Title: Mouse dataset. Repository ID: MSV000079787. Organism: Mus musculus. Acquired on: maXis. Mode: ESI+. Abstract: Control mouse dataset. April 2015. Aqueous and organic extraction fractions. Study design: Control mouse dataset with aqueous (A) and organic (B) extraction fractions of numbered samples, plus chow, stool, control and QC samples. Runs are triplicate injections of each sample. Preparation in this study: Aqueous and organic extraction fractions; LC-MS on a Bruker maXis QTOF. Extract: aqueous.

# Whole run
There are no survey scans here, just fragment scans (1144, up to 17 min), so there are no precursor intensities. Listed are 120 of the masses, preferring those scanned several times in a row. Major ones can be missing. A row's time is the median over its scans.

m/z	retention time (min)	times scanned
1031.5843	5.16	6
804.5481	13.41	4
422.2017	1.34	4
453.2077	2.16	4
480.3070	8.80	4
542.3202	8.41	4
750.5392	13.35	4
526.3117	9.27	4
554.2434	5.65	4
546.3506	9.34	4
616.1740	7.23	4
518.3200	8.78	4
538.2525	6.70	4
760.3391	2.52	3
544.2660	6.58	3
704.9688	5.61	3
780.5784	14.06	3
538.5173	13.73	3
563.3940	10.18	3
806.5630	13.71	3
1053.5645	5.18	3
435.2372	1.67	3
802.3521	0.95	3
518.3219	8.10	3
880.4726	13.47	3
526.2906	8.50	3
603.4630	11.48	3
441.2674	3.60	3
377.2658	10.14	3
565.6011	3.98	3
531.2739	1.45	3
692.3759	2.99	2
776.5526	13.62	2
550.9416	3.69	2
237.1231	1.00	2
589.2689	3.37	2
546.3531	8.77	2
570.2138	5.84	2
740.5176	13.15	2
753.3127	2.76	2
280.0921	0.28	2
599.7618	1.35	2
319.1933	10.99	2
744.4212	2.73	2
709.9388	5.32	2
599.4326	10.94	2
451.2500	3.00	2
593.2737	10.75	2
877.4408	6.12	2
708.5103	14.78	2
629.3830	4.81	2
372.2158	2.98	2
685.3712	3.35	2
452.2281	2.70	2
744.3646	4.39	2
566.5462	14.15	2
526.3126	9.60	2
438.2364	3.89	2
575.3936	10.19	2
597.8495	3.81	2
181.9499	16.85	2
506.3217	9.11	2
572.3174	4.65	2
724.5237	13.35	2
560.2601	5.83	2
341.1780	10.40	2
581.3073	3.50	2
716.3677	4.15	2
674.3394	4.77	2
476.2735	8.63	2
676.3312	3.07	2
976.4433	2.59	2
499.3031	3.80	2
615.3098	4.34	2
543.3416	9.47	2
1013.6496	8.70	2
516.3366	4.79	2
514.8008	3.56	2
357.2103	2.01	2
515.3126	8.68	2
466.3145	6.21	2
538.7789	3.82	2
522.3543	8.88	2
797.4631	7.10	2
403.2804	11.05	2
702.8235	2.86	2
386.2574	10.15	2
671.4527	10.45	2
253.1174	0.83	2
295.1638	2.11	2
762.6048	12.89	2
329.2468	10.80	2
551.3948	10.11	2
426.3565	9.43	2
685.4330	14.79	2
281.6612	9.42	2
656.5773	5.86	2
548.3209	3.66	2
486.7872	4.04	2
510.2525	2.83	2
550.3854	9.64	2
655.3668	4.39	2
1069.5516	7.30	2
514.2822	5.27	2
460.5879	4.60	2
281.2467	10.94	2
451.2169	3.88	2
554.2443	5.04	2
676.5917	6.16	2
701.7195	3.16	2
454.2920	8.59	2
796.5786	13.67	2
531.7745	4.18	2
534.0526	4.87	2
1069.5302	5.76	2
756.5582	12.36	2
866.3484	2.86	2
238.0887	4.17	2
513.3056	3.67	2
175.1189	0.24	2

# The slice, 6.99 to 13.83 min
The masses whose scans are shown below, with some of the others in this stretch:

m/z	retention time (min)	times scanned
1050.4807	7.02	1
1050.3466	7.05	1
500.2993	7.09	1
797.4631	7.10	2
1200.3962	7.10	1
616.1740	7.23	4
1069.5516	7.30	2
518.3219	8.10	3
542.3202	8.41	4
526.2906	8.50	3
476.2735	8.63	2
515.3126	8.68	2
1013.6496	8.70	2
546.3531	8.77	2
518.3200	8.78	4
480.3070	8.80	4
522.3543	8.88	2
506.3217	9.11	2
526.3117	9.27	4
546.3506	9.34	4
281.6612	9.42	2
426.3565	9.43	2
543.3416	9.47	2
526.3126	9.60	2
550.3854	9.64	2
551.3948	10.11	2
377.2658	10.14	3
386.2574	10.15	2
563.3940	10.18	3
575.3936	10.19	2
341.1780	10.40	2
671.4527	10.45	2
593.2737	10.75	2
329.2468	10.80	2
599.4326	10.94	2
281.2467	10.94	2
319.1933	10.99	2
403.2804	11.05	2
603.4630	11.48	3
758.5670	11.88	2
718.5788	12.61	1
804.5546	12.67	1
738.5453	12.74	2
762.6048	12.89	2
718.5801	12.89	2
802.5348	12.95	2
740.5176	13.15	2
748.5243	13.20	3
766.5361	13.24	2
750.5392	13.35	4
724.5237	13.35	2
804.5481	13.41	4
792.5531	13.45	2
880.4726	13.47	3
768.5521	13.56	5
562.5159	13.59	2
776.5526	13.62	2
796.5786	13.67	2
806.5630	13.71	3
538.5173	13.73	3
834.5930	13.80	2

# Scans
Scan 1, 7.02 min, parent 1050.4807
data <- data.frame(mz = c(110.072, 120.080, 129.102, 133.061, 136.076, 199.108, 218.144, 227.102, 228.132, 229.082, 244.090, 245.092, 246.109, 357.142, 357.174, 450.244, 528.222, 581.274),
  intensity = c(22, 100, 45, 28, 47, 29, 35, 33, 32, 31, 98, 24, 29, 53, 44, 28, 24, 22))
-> Fragments with one fitting formula: 136.076 C8H10NO+. Often a marker: 136.076 (tyrosine immonium); isomers are possible.

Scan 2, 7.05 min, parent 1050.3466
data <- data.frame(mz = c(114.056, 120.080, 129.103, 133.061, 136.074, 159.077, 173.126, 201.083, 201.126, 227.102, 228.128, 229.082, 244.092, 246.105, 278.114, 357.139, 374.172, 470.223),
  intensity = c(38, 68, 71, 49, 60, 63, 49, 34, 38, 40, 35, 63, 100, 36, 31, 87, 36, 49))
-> No annotation.

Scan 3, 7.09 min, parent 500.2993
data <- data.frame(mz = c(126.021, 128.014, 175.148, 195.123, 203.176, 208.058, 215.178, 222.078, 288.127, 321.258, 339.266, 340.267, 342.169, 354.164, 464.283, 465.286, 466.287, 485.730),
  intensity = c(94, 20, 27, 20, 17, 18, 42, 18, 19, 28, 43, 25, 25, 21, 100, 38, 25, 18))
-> Tentative composition C26H46NO6S+. Estimated probability 0.84.
Possible structures for C26H45NO6S [M+H]+ (probability):
- Taurodeoxycholic acid, CC(CCC(=O)NCCS(=O)(=O)O)C1CCC2C3CCC4CC(O)CCC4(C)C3CC(O)C12C 0.07
- CC(CCC(=O)NCCS(=O)(=O)O)C1CCC2C1C(C)CC1C2C(O)CC2CC(O)CCC21C 0.05
- none of these 0.88
Peak assignments:
- 126.021 C2H8NO3S+
- 175.148 C13H19+
- 195.123 C8H19O5+
- 208.058 C10H10NO4+
- 215.178 C16H23+
- 222.078 C8H16NO4S+
- 288.127 C13H22NO4S+
- 339.266 C24H35O+
- 340.267 C20H38NOS+
- 464.283 C26H42NO4S+ (2 H2O lost)

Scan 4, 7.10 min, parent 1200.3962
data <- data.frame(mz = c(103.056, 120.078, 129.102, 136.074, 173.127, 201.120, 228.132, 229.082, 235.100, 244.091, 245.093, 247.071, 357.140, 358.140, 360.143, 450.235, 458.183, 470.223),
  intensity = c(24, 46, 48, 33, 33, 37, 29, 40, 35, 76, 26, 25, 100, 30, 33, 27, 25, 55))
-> Unknown.

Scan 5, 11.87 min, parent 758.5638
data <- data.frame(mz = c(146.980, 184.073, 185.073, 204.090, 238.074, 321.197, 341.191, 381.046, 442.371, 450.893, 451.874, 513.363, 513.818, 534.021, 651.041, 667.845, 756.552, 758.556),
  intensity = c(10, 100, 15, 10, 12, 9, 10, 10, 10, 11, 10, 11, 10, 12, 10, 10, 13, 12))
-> Likely the lipid PC 34:2 (C42H80NO8P, [M+H]+). Estimated probability 0.89.
Peak assignments:
- 184.073 C5H15NO4P+
- 238.074 C12H15O3P+•
- 341.191 C25H25O+

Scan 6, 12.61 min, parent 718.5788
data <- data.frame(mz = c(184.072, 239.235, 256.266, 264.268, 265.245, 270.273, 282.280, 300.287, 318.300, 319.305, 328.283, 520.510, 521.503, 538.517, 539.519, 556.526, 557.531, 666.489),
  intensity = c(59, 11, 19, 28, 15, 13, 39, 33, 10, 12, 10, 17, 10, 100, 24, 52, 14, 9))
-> Losses from the precursor: C6H10O5 to 556.526, C6H12O6 to 538.517.

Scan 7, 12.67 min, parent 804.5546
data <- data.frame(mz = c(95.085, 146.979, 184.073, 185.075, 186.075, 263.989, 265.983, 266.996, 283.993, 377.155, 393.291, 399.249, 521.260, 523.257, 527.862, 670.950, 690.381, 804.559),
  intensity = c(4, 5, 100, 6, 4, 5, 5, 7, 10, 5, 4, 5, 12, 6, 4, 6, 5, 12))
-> Tentative composition C46H79NO8P+. Estimated probability 0.60.
Peak assignments:
- 95.085 C7H11+
- 184.073 C5H15NO4P+
- 186.075 C8H12NO4+
- 263.989 C7H7NO8P+
- 283.993 C10H7NO7P+
- 804.559 precursor

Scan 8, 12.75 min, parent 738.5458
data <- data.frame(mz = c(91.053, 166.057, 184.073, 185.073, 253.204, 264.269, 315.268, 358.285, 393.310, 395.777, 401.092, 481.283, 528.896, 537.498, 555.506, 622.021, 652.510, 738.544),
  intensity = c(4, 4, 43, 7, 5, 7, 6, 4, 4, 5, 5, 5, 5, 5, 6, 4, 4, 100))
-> Tentatively the lipid PC O-34:5 (C42H76NO7P, [M+H]+). A better scan would help confirm this. Estimated probability 0.68.
Peak assignments:
- 91.053 C7H7+
- 184.073 C5H15NO4P+
- 264.269 C18H34N+
- 315.268 C22H35O+
- 393.310 C21H46O4P+
- 537.498 C38H65O+
- 738.544 precursor

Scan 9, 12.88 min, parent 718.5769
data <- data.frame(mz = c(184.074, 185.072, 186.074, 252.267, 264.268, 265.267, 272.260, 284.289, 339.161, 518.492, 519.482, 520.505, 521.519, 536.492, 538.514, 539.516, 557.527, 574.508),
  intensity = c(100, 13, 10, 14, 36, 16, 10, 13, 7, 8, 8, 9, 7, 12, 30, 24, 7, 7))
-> Losses from the precursor: C6H12O6 to 538.514. Ranked ion formulas (unconfirmed): C40H81NO7P+, score 0.12.

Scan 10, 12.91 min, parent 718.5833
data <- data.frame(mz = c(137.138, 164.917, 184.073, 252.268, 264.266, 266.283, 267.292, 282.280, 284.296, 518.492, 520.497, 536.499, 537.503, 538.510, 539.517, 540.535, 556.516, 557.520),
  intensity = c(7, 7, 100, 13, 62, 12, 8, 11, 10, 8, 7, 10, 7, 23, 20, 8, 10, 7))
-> Ranked ion formulas (unconfirmed): C39H81N3O6P+, score 0.10.

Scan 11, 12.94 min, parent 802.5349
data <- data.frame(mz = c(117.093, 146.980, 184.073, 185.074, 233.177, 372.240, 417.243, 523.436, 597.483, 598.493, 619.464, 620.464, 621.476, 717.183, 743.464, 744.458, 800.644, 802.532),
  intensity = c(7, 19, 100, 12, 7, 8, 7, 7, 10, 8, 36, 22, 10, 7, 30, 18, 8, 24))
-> Likely the lipid PC 38:7;O (C46H78NO9P, [M+H-H2O]+). Estimated probability 0.76.
Peak assignments:
- 184.073 C5H15NO4P+
- 417.243 C28H33O3+
- 523.436 C32H59O5+
- 743.464 C43H68O8P+ (C3H9N lost)
- 744.458 C42H67NO8P+ (C4H10 lost)
- 802.532 precursor

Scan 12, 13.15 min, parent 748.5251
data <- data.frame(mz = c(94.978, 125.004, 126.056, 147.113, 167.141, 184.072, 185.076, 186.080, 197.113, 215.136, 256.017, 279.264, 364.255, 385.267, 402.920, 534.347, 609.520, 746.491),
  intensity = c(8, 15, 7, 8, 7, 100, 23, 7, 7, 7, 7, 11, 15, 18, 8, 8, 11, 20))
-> Composition C43H75NO7P+; not identified further. Estimated probability 0.97. Class: Glycerophospholipids. A better scan would help confirm this.
Peak assignments:
- 184.072 C5H15NO4P+
- 609.520 C41H69O3+

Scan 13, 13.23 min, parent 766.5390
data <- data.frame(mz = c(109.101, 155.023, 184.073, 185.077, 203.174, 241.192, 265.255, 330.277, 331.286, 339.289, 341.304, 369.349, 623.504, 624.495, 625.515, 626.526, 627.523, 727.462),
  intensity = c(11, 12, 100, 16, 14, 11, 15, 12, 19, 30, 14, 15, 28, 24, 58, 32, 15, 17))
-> Tentative composition C43H77NO8P+. Estimated probability 0.84.
Peak assignments:
- 109.101 C8H13+
- 184.073 C5H15NO4P+
- 330.277 C22H36NO+
- 339.289 C21H39O3+
- 341.304 C21H41O3+
- 369.349 C27H45+
- 626.526 C37H73NO4P+

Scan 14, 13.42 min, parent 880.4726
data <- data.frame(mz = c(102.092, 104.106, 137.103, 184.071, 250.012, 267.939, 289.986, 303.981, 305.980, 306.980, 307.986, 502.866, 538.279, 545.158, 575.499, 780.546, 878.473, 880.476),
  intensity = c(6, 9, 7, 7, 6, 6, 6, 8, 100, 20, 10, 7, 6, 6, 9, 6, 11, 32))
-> Fragments with one fitting formula: 104.106 C5H14NO+, 102.092 C5H12NO+.

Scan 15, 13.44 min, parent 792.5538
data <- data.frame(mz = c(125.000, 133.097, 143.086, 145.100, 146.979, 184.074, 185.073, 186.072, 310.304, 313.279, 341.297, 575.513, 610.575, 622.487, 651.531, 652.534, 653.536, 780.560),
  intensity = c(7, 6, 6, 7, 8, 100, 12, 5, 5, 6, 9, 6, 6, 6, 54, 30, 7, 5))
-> Tentative composition C45H79NO8P+. Estimated probability 0.81.
Peak assignments:
- 125.000 C2H6O4P+
- 143.086 C11H11+
- 145.100 C11H13+
- 184.074 C5H15NO4P+

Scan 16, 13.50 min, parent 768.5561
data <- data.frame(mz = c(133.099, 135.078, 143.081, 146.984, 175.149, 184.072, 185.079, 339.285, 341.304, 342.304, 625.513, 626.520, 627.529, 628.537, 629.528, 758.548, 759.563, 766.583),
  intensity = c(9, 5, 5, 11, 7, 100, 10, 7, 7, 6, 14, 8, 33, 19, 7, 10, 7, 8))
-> Tentative composition C43H79NO8P+. Estimated probability 0.66.
Peak assignments:
- 146.984 C4H4O4P+
- 175.149 C13H19+
- 184.072 C5H15NO4P+
- 185.079 C9H13O4+
- 341.304 C21H41O3+
- 628.537 C37H75NO4P+
- 629.528 C37H74O5P+

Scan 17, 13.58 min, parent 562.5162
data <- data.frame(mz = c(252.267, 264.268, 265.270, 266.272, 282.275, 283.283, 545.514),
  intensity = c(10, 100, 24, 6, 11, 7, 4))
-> Ion C36H68NO3+, likely [M+H]+ of C36H67NO3; structure open. A better scan would help confirm this. Estimated probability 0.79.
Peak assignments:
- 252.267 C17H34N+
- 264.268 C18H34N+

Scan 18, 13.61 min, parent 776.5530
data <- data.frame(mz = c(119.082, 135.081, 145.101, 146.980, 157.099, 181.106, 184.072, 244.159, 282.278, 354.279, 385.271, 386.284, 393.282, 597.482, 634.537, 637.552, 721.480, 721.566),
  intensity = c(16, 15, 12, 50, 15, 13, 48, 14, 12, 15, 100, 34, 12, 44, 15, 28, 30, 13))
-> Tentative composition C45H79NO7P+. Estimated probability 0.76.
Peak assignments:
- 145.101 C11H13+
- 184.072 C5H15NO4P+
- 282.278 C18H36NO+
- 354.279 C24H36NO+
- 386.284 C28H36N+
- 637.552 C43H73O3+

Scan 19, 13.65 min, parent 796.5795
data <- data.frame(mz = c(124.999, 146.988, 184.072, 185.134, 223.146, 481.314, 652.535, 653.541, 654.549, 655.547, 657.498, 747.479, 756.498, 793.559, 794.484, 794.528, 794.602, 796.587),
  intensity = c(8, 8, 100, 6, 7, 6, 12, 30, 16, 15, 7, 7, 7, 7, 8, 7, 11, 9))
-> Tentative composition C45H83NO8P+. Estimated probability 0.79.
Peak assignments:
- 124.999 C2H6O4P+
- 184.072 C5H15NO4P+
- 796.587 precursor

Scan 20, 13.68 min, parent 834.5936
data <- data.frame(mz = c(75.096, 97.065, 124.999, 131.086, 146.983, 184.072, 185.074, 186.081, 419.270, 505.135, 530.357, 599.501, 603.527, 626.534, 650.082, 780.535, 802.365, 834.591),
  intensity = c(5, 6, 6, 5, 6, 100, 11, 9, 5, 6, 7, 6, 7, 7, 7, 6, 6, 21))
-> Ion C48H85NO8P+, likely [M+H]+ of C48H84NO8P; structure open. Estimated probability 0.85.
Peak assignments:
- 97.065 C6H9O+
- 124.999 C2H6O4P+
- 131.086 C10H11+
- 146.983 C4H4O4P+
- 184.072 C5H15NO4P+
- 530.357 C28H53NO6P+
- 599.501 C39H67O4+
- 834.591 precursor

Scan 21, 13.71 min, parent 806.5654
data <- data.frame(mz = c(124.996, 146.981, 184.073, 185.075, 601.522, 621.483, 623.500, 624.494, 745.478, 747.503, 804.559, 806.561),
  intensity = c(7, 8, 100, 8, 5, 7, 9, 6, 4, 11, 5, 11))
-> Likely the lipid PC 38:6 (C46H80NO8P, [M+H]+). A better scan would help confirm this. Estimated probability 0.71.
Peak assignments:
- 184.073 C5H15NO4P+

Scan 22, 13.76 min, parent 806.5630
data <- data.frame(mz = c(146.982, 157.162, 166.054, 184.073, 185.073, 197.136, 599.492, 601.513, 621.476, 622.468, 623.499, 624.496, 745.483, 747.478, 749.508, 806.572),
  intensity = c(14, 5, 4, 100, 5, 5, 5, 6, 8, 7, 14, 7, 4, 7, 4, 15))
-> Ion C46H81NO8P+, likely [M+H]+ of C46H80NO8P; structure open. Estimated probability 0.84. Class: Glycerophospholipids.
Peak assignments:
- 184.073 C5H15NO4P+
- 749.508 C43H74O8P+ (C3H7N lost)
- 806.572 precursor

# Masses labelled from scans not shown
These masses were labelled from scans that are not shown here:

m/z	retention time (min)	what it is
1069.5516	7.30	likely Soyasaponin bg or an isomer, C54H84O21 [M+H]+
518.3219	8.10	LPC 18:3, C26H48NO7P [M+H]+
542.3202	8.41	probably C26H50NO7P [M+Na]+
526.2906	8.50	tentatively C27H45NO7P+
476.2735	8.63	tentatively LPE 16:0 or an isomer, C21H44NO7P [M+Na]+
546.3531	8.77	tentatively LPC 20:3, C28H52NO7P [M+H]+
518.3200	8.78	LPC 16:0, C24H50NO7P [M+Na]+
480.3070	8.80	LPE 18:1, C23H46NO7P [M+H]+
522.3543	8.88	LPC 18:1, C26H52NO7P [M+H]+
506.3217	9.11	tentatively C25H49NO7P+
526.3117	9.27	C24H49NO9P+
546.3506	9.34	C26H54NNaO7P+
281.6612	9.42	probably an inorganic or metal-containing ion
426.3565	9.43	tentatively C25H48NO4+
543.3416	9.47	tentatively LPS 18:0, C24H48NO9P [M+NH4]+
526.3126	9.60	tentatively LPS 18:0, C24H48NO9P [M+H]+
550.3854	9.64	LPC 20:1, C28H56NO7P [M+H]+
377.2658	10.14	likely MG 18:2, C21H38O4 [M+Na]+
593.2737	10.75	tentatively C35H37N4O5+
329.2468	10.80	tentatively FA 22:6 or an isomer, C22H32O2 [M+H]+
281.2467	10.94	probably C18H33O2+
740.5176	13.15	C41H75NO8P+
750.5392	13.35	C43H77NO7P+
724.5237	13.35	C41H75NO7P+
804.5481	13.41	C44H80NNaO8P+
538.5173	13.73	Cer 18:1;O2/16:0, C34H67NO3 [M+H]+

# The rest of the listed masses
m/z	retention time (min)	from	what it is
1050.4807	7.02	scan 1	unassigned
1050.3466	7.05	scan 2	unassigned
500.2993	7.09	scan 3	tentatively C26H46NO6S+
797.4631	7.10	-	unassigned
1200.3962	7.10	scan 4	unassigned
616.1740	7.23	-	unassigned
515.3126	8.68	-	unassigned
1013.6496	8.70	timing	probably [2M+Na]+ of the molecule that gives 518.3200 (LPC 16:0)
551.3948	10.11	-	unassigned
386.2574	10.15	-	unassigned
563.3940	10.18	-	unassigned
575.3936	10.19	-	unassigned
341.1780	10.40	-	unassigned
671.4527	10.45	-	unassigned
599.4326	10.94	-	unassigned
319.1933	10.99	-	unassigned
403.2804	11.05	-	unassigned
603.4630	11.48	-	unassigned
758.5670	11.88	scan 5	likely PC 34:2, C42H80NO8P [M+H]+
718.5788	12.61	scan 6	unassigned
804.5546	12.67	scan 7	tentatively C46H79NO8P+
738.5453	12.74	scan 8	tentatively PC O-34:5, C42H76NO7P [M+H]+
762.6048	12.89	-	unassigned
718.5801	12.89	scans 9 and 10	unassigned
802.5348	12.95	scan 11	likely PC 38:7;O, C46H78NO9P [M+H-H2O]+
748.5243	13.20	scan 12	probably C43H75NO7P+
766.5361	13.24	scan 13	tentatively C43H77NO8P+
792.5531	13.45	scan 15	tentatively C45H79NO8P+
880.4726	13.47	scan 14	unassigned
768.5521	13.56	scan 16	tentatively C43H79NO8P+
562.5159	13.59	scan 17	probably C36H67NO3 [M+H]+
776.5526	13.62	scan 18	tentatively C45H79NO7P+
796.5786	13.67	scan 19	tentatively C45H83NO8P+
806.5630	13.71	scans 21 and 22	likely PC 38:6, C46H80NO8P [M+H]+
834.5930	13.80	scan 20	probably C48H84NO8P [M+H]+

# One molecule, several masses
- At 8.78 min, 2 masses probably come from one molecule, LPC 16:0 (C24H50NO7P): 518.3200 [M+Na]+ and 1013.6496 [2M+Na]+.